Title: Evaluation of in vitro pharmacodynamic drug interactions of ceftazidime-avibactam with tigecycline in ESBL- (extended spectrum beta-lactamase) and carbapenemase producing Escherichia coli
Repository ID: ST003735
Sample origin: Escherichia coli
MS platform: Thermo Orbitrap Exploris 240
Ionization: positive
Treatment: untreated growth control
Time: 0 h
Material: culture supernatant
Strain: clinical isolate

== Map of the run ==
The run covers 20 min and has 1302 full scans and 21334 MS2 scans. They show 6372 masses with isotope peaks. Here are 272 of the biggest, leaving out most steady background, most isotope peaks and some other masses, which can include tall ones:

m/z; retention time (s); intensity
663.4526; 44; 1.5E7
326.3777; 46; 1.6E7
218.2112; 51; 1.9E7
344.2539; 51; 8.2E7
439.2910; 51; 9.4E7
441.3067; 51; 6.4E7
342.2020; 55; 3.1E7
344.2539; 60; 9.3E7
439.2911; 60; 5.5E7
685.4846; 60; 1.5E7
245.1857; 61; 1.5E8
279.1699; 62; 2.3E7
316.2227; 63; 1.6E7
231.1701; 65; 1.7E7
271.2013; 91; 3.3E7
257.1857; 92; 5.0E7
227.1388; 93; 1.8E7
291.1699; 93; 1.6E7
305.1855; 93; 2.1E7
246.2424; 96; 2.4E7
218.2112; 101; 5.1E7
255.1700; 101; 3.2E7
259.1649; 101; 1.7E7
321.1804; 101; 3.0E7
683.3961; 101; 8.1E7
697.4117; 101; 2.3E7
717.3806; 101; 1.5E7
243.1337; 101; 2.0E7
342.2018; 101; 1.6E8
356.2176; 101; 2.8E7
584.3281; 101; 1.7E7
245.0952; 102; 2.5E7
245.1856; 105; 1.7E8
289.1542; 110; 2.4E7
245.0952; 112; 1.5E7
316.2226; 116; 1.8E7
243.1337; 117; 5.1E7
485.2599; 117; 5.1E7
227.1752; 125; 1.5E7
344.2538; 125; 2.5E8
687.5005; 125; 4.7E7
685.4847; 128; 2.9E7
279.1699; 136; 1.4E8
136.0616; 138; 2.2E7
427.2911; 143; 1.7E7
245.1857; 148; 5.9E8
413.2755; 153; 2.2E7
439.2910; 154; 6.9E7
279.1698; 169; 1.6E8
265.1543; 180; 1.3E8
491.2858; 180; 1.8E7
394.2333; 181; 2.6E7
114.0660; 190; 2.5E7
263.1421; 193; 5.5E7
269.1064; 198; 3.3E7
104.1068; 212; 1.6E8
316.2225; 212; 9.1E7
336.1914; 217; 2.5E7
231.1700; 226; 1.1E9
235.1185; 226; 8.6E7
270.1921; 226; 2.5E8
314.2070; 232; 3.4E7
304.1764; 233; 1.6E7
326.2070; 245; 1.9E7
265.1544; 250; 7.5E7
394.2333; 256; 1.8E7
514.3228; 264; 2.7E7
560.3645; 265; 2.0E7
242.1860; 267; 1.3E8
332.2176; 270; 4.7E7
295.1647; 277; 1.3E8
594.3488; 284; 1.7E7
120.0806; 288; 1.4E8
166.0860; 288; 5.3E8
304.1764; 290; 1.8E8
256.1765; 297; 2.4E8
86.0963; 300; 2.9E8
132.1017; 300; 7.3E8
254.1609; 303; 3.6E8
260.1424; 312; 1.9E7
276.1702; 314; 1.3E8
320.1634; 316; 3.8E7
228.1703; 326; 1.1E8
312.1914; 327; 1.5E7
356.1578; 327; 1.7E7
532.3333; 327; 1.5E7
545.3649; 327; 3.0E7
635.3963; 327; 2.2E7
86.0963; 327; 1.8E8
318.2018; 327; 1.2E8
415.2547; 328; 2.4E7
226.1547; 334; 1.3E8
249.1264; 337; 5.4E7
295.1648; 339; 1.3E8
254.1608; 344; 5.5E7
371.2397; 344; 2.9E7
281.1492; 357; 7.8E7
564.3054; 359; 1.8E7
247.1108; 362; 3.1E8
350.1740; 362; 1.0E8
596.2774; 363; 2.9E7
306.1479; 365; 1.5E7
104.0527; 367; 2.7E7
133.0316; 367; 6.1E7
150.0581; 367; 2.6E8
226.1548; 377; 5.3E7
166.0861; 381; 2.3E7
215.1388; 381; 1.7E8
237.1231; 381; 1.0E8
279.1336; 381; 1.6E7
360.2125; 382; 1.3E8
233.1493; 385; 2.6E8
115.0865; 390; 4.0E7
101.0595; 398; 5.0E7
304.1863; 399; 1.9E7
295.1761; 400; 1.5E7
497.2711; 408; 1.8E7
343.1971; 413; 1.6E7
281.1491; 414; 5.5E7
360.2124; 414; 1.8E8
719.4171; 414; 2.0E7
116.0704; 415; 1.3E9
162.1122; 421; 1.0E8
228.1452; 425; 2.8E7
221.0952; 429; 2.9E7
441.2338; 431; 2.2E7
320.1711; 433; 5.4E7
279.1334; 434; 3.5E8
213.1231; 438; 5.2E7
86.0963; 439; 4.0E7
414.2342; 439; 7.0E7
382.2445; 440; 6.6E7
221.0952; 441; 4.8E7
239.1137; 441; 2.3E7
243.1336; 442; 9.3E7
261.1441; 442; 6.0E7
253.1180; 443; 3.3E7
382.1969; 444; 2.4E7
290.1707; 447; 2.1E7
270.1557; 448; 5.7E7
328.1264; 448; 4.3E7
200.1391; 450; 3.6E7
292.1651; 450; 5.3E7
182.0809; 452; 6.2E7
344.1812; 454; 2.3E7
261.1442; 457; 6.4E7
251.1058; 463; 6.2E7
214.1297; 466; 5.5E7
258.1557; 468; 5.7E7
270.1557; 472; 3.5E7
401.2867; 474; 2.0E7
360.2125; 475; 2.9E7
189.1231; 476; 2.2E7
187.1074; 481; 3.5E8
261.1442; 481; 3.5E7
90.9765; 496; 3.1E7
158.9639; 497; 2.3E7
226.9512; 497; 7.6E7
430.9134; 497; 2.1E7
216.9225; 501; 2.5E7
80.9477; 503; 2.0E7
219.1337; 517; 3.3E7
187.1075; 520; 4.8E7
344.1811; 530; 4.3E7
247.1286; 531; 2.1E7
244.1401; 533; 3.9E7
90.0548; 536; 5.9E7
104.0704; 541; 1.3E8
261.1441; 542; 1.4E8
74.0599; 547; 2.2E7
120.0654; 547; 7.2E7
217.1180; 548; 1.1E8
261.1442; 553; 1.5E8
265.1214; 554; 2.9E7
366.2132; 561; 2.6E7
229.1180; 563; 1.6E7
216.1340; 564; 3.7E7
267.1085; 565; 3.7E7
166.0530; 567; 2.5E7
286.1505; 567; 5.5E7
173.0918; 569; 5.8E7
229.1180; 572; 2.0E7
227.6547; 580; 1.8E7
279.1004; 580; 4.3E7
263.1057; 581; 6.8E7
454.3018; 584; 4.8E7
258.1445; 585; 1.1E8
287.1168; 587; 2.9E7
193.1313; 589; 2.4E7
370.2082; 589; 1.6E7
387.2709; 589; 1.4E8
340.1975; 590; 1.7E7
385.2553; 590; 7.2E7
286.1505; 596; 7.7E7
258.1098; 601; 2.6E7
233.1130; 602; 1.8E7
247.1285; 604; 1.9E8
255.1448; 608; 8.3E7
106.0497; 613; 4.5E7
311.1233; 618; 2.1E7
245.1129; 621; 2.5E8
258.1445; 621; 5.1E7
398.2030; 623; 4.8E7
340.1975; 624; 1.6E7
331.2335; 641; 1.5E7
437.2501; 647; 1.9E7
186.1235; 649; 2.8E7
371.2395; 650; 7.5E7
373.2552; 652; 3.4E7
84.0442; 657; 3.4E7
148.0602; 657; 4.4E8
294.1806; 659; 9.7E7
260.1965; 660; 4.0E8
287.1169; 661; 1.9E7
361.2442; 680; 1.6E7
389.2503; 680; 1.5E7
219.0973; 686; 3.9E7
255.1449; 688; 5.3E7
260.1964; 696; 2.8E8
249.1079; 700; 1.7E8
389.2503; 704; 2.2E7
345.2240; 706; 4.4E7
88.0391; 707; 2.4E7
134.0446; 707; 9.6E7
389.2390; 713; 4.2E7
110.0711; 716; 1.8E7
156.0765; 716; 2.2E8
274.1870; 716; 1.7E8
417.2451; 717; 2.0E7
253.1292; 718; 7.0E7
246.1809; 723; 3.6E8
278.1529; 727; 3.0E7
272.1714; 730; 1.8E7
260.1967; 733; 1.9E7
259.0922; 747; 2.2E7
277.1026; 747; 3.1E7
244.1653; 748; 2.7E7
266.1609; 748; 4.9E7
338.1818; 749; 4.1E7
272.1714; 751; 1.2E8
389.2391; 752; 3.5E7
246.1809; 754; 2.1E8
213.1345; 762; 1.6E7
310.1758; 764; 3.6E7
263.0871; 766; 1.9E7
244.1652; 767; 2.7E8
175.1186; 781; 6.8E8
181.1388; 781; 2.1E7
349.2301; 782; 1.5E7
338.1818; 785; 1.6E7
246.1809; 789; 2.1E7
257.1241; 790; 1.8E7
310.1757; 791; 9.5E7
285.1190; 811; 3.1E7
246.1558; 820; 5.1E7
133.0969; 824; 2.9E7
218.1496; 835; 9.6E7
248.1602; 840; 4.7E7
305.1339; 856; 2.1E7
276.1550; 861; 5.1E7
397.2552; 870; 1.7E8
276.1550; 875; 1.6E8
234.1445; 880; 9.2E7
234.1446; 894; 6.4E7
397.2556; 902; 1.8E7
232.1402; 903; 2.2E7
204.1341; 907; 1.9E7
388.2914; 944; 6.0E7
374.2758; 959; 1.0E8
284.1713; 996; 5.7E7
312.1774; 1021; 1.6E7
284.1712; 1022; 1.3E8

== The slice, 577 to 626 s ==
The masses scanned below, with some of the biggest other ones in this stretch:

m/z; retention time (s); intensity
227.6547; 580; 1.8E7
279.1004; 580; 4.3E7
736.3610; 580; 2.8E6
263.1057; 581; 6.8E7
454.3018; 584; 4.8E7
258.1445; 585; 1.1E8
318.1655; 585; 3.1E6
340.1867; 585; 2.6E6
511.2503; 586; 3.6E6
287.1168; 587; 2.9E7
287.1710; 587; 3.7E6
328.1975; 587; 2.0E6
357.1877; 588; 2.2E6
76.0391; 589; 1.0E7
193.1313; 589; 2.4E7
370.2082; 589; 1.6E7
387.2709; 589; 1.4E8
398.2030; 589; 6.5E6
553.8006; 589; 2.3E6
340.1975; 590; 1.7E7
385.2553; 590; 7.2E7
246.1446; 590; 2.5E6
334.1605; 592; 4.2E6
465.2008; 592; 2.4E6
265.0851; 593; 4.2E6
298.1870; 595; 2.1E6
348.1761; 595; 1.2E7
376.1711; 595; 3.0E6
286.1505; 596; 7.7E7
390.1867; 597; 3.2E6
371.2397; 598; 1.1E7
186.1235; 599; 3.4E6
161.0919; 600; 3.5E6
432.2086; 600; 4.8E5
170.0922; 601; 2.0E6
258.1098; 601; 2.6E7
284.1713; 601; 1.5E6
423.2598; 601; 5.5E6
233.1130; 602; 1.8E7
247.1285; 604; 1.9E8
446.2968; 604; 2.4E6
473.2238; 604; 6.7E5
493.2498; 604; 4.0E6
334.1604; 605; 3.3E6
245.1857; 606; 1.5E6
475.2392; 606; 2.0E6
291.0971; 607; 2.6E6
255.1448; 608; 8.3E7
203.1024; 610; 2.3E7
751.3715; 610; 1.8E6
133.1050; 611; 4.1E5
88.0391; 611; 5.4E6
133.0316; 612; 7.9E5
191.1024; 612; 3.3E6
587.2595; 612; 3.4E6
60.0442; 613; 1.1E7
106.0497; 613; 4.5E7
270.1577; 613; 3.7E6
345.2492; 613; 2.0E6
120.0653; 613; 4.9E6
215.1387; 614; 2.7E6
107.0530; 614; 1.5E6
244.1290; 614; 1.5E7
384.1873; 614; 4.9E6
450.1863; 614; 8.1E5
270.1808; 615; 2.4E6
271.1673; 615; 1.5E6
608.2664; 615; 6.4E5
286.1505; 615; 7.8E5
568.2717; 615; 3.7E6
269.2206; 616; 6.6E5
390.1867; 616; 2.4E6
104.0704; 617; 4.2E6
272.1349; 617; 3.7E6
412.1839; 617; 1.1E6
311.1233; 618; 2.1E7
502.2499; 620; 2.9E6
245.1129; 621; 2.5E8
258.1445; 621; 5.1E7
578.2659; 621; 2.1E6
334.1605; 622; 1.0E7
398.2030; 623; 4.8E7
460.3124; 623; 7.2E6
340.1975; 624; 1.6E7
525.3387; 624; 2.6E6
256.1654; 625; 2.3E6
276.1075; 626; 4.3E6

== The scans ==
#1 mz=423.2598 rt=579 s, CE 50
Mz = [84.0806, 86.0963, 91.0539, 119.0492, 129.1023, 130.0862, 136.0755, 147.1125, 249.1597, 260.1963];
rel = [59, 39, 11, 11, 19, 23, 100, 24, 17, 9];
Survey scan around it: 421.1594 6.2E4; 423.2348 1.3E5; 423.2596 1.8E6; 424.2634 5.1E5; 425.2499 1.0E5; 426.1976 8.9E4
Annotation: C21H35N4O5+; most likely C21H34N4O5 as [M+H]+. No structure assigned. Estimated probability 1.00.
Structure candidates for C21H34N4O5 [M+H]+, most likely first: tyrosylleucyllysine, CC(C)CC(NC(=O)C(N)Cc1ccc(O)cc1)C(=O)NC(CCCCN)C(=O)O (0.18) | tyrosylisoleucyllysine, CCC(C)C(NC(=O)C(N)Cc1ccc(O)cc1)C(=O)NC(CCCCN)C(=O)O (0.04) | not listed (0.78)

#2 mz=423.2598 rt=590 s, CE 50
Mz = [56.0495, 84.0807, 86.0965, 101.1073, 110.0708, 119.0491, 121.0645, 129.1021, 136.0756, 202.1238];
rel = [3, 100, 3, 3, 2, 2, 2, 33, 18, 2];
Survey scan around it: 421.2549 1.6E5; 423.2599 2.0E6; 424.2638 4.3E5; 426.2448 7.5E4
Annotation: C21H35N4O5+; most likely C21H34N4O5 as [M+H]+. No structure assigned. Estimated probability 1.00.

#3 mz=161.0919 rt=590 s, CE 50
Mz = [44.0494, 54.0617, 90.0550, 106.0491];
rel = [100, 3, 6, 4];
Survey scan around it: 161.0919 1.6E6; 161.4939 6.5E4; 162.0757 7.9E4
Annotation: C6H13N2O3+; most likely C6H12N2O3 as [M+H]+. No structure assigned. Estimated probability 0.84.
Structure candidates for C6H12N2O3 [M+H]+, most likely first: Daminozide, CN(C)NC(=O)CCC(=O)O (0.14) | not listed (0.86)

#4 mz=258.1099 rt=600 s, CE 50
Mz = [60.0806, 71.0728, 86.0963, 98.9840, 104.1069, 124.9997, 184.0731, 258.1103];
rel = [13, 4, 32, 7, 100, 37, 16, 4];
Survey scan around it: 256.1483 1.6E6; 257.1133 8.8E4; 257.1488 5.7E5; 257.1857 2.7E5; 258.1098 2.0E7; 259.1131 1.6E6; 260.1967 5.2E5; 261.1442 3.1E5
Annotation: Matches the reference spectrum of Glycero-3-phosphocholine. Formula C8H20NO6P, ion [M+H]+, structure C[N+](C)(C)CCOP(=O)([O-])OCC(O)CO.

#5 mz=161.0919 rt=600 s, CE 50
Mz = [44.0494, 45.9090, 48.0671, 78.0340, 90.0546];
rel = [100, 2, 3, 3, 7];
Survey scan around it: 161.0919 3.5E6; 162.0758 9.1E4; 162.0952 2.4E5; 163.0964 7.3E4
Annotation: C6H13N2O3+; most likely C6H12N2O3 as [M+H]+. No structure assigned. Estimated probability 0.76.
Structure candidates for C6H12N2O3 [M+H]+, most likely first: Daminozide, CN(C)NC(=O)CCC(=O)O (0.34) | not listed (0.66)

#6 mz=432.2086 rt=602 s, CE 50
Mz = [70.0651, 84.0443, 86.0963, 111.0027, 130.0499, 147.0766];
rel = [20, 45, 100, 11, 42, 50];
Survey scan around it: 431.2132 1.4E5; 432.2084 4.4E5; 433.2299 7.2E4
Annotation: Tentative composition C17H30N5O8+. The call may need more than this one scan. Estimated probability 0.83.

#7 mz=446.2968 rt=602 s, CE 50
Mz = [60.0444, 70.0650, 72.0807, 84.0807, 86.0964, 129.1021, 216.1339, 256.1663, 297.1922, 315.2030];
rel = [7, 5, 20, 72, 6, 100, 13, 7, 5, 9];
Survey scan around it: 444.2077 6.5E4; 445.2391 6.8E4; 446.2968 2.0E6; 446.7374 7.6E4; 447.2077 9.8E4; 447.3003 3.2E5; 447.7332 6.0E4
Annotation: C20H40N5O6+; most likely C20H39N5O6 as [M+H]+. No structure assigned. Estimated probability 0.99.

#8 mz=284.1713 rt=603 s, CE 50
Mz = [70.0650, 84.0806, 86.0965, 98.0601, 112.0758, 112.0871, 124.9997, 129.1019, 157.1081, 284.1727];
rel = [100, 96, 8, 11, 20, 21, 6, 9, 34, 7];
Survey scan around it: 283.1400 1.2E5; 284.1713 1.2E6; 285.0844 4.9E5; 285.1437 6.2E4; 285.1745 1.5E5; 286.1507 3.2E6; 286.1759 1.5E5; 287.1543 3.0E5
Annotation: Ion formula C12H22N5O3+; adduct and structure open. Estimated probability 0.99.

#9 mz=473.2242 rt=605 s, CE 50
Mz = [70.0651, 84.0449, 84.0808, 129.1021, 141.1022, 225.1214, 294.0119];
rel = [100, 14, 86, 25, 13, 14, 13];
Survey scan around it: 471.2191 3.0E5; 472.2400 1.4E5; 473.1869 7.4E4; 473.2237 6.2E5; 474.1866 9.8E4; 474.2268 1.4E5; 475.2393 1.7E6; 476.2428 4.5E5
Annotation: C20H33N4O9+; most likely C20H32N4O9 as [M+H]+. No structure assigned. Estimated probability 0.78.

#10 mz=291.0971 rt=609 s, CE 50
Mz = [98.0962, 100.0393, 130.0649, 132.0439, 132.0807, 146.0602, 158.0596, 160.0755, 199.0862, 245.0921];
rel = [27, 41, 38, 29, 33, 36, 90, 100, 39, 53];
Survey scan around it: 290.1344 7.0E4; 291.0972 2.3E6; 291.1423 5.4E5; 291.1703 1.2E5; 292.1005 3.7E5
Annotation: C14H15N2O5+; most likely C14H14N2O5 as [M+H]+. No structure assigned. Estimated probability 0.93.

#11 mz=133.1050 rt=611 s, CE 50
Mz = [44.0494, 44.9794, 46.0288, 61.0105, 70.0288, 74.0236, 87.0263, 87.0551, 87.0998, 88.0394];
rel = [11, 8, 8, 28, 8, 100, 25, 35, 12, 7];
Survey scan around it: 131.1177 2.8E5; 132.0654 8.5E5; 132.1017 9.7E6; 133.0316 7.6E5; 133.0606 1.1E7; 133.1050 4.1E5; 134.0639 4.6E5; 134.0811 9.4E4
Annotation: C6H14NO2+; most likely C6H13NO2 as [M+H]+. No structure assigned. The selected precursor is its M+1 isotope peak. Estimated probability 0.80. The spectrum may be mixed.

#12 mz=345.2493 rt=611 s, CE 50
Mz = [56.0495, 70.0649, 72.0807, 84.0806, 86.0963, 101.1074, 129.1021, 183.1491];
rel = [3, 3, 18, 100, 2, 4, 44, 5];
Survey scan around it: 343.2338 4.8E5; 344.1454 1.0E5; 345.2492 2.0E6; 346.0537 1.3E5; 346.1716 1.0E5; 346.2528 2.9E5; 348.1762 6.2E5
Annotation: C16H33N4O4+; most likely C16H32N4O4 as [M+H]+. No structure assigned. Estimated probability 0.99.

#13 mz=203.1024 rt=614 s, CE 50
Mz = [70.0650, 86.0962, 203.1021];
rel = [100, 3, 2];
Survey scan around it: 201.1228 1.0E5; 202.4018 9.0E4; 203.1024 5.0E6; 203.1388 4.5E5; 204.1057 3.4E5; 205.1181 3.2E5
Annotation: Ion formula C8H15N2O4+; adduct and structure open. Estimated probability 0.98. Class: Carboxylic acids and derivatives.

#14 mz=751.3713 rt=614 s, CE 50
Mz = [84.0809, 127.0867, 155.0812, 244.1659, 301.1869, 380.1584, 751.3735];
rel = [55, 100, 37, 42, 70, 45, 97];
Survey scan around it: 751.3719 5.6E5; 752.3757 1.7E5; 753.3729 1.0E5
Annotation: Tentative composition C32H51N10O11+. A better scan would help confirm this. Estimated probability 0.72.

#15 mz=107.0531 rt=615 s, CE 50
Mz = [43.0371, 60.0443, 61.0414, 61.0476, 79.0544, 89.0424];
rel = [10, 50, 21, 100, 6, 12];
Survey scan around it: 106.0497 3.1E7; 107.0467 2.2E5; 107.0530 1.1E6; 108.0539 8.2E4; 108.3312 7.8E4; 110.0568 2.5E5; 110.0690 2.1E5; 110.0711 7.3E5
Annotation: Losses from the precursor: H2O to 89.0424, CH2O2 to 61.0476. Ion formula C3H8NO3+; adduct and structure open. The selected precursor is its M+1 isotope peak.

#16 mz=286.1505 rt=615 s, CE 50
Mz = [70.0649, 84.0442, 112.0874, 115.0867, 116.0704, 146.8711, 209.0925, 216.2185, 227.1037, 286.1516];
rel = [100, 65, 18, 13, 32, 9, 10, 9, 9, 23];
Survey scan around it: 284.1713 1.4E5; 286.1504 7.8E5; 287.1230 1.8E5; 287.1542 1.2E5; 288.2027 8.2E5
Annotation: C11H20N5O4+; most likely C11H19N5O4 as [M+H]+. No structure assigned. Estimated probability 0.76.

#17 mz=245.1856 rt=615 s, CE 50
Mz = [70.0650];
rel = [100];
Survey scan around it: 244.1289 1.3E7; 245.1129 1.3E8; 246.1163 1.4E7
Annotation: C12H25N2O3+; most likely C12H24N2O3 as [M+H]+. No structure assigned. A better scan would help confirm this. Estimated probability 0.88. The spectrum may be mixed.

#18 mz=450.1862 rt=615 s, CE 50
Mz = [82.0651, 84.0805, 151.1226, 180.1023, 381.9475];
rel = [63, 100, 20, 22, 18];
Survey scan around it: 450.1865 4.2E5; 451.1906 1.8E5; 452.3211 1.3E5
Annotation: Small ions: 151.1226 C9H15N2+, 84.0805 C5H10N+, 82.0651 C5H8N+. Ranked ion formulas (unconfirmed): C23H25FN7S+ 0.20. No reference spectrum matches.

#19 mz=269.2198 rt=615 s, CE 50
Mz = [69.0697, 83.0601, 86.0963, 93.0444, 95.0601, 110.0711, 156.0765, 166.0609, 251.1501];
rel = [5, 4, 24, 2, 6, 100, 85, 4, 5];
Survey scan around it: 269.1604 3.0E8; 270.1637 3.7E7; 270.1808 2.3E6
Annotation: Small ions: 86.0963 C5H12N+, 69.0697 C5H9+. No confident formula. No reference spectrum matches. The spectrum may be mixed.

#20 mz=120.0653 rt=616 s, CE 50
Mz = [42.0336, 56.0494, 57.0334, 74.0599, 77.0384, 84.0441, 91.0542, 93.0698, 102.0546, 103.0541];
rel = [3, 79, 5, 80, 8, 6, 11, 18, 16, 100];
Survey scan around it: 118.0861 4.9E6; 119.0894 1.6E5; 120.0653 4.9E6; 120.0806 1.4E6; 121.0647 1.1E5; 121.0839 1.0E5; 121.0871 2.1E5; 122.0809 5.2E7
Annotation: Losses from the precursor: H2O to 102.0546, CH2O2 to 74.0599, CH2O2 + H2O to 56.0494. Ion formula C4H10NO3+; adduct and structure open. Estimated probability 1.00.

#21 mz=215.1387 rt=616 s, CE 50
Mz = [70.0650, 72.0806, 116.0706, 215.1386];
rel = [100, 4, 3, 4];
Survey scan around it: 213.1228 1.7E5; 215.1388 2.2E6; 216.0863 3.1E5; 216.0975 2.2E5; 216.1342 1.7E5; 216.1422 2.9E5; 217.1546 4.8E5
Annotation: [M+H]+ of C10H18N2O3; probably H-Pro-Val-OH, CC(C)C(NC(=O)C1CCCN1)C(=O)O or a near isomer. Estimated probability 0.78.

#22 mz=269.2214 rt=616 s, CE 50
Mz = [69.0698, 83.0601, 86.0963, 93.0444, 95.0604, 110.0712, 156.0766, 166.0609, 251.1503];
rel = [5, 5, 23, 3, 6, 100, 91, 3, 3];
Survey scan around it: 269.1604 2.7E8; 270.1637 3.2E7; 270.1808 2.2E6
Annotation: Small ions: 95.0604 C5H7N2+, 86.0963 C5H12N+, 83.0601 C4H7N2+. No confident formula. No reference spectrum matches. The spectrum may be mixed.

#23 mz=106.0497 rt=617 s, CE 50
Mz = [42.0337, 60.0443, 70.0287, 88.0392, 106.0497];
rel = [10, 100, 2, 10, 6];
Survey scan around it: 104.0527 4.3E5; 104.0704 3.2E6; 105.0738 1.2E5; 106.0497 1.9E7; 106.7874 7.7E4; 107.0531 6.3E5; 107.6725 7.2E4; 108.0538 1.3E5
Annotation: Losses from the precursor: H2O to 88.0392, CH2O2 to 60.0443. [M+H]+ of C3H7NO3, probably SERINE, NC(CO)C(=O)O. Estimated probability 0.72. Class: Carboxylic acids and derivatives.
Structure candidates for C3H7NO3 [M+H]+, most likely first: SERINE, NC(CO)C(=O)O (0.72) | not listed (0.28)

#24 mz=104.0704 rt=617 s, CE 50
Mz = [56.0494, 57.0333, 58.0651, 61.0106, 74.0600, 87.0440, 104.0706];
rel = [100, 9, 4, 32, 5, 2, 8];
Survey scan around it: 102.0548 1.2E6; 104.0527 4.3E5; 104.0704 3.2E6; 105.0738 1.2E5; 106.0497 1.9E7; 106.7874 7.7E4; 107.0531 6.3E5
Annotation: C4H10NO2+; most likely C4H9NO2 as [M+H]+. No structure assigned. Estimated probability 0.86.
Structure candidates for C4H9NO2 [M+H]+, most likely first: (3-aminooxetan-3-yl)methanol, NC1(CO)COC1 (0.11) | not listed (0.89)

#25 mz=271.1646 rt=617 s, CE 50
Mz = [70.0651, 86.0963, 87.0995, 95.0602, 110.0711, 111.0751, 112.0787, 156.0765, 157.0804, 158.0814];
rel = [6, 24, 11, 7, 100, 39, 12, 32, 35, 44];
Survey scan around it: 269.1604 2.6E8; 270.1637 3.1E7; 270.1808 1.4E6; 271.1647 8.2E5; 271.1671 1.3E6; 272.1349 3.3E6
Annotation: Small ions: 158.0814 C7H12NO3+, 110.0711 C5H8N3+, 95.0602 C5H7N2+, 86.0963 C5H12N+, 70.0651 C4H8N+. No confident formula. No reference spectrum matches.

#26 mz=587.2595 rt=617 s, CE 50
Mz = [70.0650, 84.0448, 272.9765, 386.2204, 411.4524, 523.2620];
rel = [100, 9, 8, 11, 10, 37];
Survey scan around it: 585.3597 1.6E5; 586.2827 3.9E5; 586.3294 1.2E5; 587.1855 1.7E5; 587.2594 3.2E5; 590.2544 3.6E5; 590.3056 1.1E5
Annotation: C23H39N8O8S+; most likely C23H38N8O8S as [M+H]+. No structure assigned. Estimated probability 0.77.
Structure candidates for C23H38N8O8S [M+H]+, most likely first: CS(=O)CCC(NC(=O)C1CCC(=O)N1)C(=O)NCC(=O)N1CCCC1C(=O)NC(CCCNC(=N)N)C(=O)O (in silico) (0.16) | not listed (0.84)

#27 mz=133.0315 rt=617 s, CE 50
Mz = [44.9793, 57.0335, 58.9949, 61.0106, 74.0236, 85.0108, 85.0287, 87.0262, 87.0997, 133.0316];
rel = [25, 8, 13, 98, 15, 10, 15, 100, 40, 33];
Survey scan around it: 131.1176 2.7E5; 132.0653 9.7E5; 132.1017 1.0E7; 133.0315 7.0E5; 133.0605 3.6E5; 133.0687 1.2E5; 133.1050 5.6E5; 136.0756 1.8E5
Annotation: Losses from the precursor: CH2O2 to 87.0262. C5H9O2S+; most likely C5H8O2S as [M+H]+. No structure assigned. Estimated probability 0.72. The spectrum may be mixed.
Structure candidates for C5H8O2S [M+H]+, most likely first: 3-methylsulfanyloxolan-2-one, CSC1CCOC1=O (0.19) | not listed (0.81)

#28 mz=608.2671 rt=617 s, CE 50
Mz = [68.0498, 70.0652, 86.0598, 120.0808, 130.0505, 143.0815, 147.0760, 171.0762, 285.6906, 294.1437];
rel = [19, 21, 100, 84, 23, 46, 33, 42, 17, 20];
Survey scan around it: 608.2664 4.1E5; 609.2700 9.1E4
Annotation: Ion formula C26H38N7O10+; adduct and structure open. Estimated probability 0.96.

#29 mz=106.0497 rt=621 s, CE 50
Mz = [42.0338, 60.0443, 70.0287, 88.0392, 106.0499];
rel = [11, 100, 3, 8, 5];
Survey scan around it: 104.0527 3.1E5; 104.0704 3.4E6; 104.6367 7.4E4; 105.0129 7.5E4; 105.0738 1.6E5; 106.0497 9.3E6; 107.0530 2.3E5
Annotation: Losses from the precursor: CH2O2 to 60.0443, CH2O2 + H2O to 42.0338. [M+H]+ of C3H7NO3, probably SERINE, NC(CO)C(=O)O. Estimated probability 0.72. Class: Carboxylic acids and derivatives.
Structure candidates for C3H7NO3 [M+H]+, most likely first: SERINE, NC(CO)C(=O)O (0.72) | not listed (0.28)

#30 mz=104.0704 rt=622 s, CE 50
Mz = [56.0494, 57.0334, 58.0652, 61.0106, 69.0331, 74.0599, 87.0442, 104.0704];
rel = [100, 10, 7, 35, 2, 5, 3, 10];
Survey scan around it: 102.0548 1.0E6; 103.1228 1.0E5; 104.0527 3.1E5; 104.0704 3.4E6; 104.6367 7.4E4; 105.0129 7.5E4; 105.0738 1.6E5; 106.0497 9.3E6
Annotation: C4H10NO2+; most likely C4H9NO2 as [M+H]+. No structure assigned. Estimated probability 0.86.
Structure candidates for C4H9NO2 [M+H]+, most likely first: (3-aminooxetan-3-yl)methanol, NC1(CO)COC1 (0.11) | not listed (0.89)

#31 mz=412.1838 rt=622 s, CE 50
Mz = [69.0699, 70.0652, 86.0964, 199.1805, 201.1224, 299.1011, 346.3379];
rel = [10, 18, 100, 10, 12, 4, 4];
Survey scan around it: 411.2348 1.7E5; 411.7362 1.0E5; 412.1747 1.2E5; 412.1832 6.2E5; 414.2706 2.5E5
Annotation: Tentative composition C15H31N3O8P+. Estimated probability 0.68.

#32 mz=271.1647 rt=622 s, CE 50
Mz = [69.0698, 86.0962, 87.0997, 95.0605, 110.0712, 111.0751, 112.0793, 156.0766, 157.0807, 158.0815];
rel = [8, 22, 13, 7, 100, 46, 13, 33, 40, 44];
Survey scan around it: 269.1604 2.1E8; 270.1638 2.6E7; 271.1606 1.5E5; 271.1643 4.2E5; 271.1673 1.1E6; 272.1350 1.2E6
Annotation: Small ions: 158.0815 C7H12NO3+, 110.0712 C5H8N3+, 95.0605 C5H7N2+, 86.0962 C5H12N+, 69.0698 C5H9+. No confident formula. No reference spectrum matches.

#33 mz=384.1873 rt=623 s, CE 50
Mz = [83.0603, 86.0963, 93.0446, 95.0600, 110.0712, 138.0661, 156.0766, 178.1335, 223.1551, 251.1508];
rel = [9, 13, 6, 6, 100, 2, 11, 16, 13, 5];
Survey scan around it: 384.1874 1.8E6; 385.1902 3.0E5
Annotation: [M+H]+ of C16H25N5O6; a weak lead is CC(C)CC(NC(=O)C(N)Cc1cnc[nH]1)C(=O)NC(CC(=O)O)C(=O)O or something close to it. Estimated probability 0.52.
Structure candidates for C16H25N5O6 [M+H]+, most likely first: CC(C)CC(NC(=O)C(N)Cc1cnc[nH]1)C(=O)NC(CC(=O)O)C(=O)O (0.11) | CCC(C)C(NC(=O)C(N)Cc1cnc[nH]1)C(=O)NC(CC(=O)O)C(=O)O (0.06) | not listed (0.83)

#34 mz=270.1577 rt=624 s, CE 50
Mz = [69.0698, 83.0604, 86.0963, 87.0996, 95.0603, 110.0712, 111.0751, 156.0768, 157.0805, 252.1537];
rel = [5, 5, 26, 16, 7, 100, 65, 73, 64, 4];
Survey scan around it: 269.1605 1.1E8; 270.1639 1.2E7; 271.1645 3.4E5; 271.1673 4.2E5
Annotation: Small ions: 156.0768 C6H10N3O2+, 110.0712 C5H8N3+, 95.0603 C5H7N2+, 86.0963 C5H12N+, 83.0604 C4H7N2+. No confident formula. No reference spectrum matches. The spectrum may be mixed.

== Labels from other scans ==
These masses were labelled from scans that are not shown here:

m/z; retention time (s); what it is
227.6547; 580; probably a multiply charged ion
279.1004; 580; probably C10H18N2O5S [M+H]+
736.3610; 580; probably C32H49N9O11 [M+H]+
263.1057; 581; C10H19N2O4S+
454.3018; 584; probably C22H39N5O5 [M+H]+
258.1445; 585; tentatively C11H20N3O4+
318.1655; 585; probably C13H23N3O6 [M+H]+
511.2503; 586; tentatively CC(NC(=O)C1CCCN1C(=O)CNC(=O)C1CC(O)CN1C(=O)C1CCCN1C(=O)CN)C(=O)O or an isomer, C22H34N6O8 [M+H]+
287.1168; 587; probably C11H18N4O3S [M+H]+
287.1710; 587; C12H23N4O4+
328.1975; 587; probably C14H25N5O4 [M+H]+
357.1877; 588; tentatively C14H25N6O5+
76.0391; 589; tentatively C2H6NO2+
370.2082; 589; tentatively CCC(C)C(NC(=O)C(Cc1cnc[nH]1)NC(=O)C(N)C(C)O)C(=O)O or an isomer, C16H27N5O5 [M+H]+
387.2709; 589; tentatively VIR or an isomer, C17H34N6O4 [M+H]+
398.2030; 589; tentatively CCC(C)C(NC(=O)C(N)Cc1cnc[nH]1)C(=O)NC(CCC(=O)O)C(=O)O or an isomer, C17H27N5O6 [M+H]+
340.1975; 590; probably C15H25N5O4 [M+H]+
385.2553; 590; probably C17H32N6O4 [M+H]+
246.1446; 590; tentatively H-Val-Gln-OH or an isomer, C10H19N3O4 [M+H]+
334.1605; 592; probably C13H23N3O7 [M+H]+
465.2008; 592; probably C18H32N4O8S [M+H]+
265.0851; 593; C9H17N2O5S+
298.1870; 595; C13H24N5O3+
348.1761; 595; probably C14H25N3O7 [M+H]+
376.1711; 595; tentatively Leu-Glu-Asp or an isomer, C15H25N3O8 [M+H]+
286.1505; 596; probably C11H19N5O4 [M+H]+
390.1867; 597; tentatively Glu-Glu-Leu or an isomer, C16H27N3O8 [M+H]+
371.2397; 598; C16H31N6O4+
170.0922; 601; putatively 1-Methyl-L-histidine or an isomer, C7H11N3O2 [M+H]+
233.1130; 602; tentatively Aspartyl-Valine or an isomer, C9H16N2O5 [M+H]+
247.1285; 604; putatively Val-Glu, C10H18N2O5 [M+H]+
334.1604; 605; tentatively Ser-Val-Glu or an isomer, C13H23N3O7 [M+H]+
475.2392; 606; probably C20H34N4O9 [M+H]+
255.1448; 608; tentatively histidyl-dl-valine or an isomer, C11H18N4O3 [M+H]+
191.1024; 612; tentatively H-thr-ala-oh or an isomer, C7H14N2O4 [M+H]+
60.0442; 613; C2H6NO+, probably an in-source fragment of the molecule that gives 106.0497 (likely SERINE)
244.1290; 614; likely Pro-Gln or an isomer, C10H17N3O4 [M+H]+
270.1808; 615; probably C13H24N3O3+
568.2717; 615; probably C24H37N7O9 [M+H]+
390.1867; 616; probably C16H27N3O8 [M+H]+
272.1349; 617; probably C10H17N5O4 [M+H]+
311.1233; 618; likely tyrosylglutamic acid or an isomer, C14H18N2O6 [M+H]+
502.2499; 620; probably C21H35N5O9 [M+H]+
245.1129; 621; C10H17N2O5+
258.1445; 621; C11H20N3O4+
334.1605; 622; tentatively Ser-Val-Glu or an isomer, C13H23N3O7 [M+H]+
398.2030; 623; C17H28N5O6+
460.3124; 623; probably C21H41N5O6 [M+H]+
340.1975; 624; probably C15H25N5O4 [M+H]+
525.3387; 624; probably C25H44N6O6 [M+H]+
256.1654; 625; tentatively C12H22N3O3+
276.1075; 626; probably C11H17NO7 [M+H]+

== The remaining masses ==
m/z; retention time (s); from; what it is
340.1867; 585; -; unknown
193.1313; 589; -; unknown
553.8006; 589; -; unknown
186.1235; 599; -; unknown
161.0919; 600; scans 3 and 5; probably C6H12N2O3 [M+H]+
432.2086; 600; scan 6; tentatively C17H30N5O8+
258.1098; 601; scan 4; putatively Glycero-3-phosphocholine, C8H20NO6P [M+H]+
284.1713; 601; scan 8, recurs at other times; C12H22N5O3+ (perhaps background, or a peak's tail)
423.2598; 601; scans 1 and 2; probably C21H34N4O5 [M+H]+
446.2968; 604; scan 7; probably C20H39N5O6 [M+H]+
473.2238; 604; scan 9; probably C20H32N4O9 [M+H]+
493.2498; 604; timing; probably [2M+H]+ of the molecule that gives 247.1285 (putatively Val-Glu)
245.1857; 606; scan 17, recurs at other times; probably C12H24N2O3 [M+H]+ (the spectrum may be mixed) (perhaps background, or a peak's tail)
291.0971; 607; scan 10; probably C14H14N2O5 [M+H]+
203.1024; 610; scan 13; C8H15N2O4+
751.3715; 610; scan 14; tentatively C32H51N10O11+
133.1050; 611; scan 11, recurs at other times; perhaps an isotope peak of C6H14NO2+ (perhaps background, or a peak's tail)
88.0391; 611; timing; probably [M+H-H2O]+ of the molecule that gives 106.0497 (likely SERINE)
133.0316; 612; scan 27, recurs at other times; probably C5H8O2S [M+H]+ (the spectrum may be mixed) (perhaps background, or a peak's tail)
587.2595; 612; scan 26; probably C23H38N8O8S [M+H]+
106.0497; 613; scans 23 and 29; likely SERINE, C3H7NO3 [M+H]+
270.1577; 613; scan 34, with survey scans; probably an isotope peak of 269.1604
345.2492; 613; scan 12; probably C16H32N4O4 [M+H]+
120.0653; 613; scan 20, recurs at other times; C4H10NO3+ (perhaps background, or a peak's tail)
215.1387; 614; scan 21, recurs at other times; likely H-Pro-Val-OH or an isomer, C10H18N2O3 [M+H]+ (perhaps background, or a peak's tail)
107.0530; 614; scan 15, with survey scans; probably an isotope peak of 106.0497
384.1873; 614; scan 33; tentatively CC(C)CC(NC(=O)C(N)Cc1cnc[nH]1)C(=O)NC(CC(=O)O)C(=O)O or an isomer, C16H25N5O6 [M+H]+
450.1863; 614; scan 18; unknown
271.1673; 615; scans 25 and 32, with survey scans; probably an isotope peak of 269.1604
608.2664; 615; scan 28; C26H38N7O10+
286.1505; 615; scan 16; probably C11H19N5O4 [M+H]+
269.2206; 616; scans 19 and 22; unknown
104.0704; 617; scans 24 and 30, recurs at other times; probably C4H9NO2 [M+H]+ (perhaps background, or a peak's tail)
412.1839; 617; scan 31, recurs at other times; tentatively C15H31N3O8P+ (perhaps background, or a peak's tail)
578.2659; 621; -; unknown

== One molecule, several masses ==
- At 604 s, 2 masses probably come from one molecule, putatively Val-Glu (C10H18N2O5): 247.1285 [M+H]+ and 493.2498 [2M+H]+.
- At 613 s, 3 masses probably come from one molecule, likely SERINE (C3H7NO3): 106.0497 [M+H]+, 88.0391 [M+H-H2O]+ and 60.0442 fragment.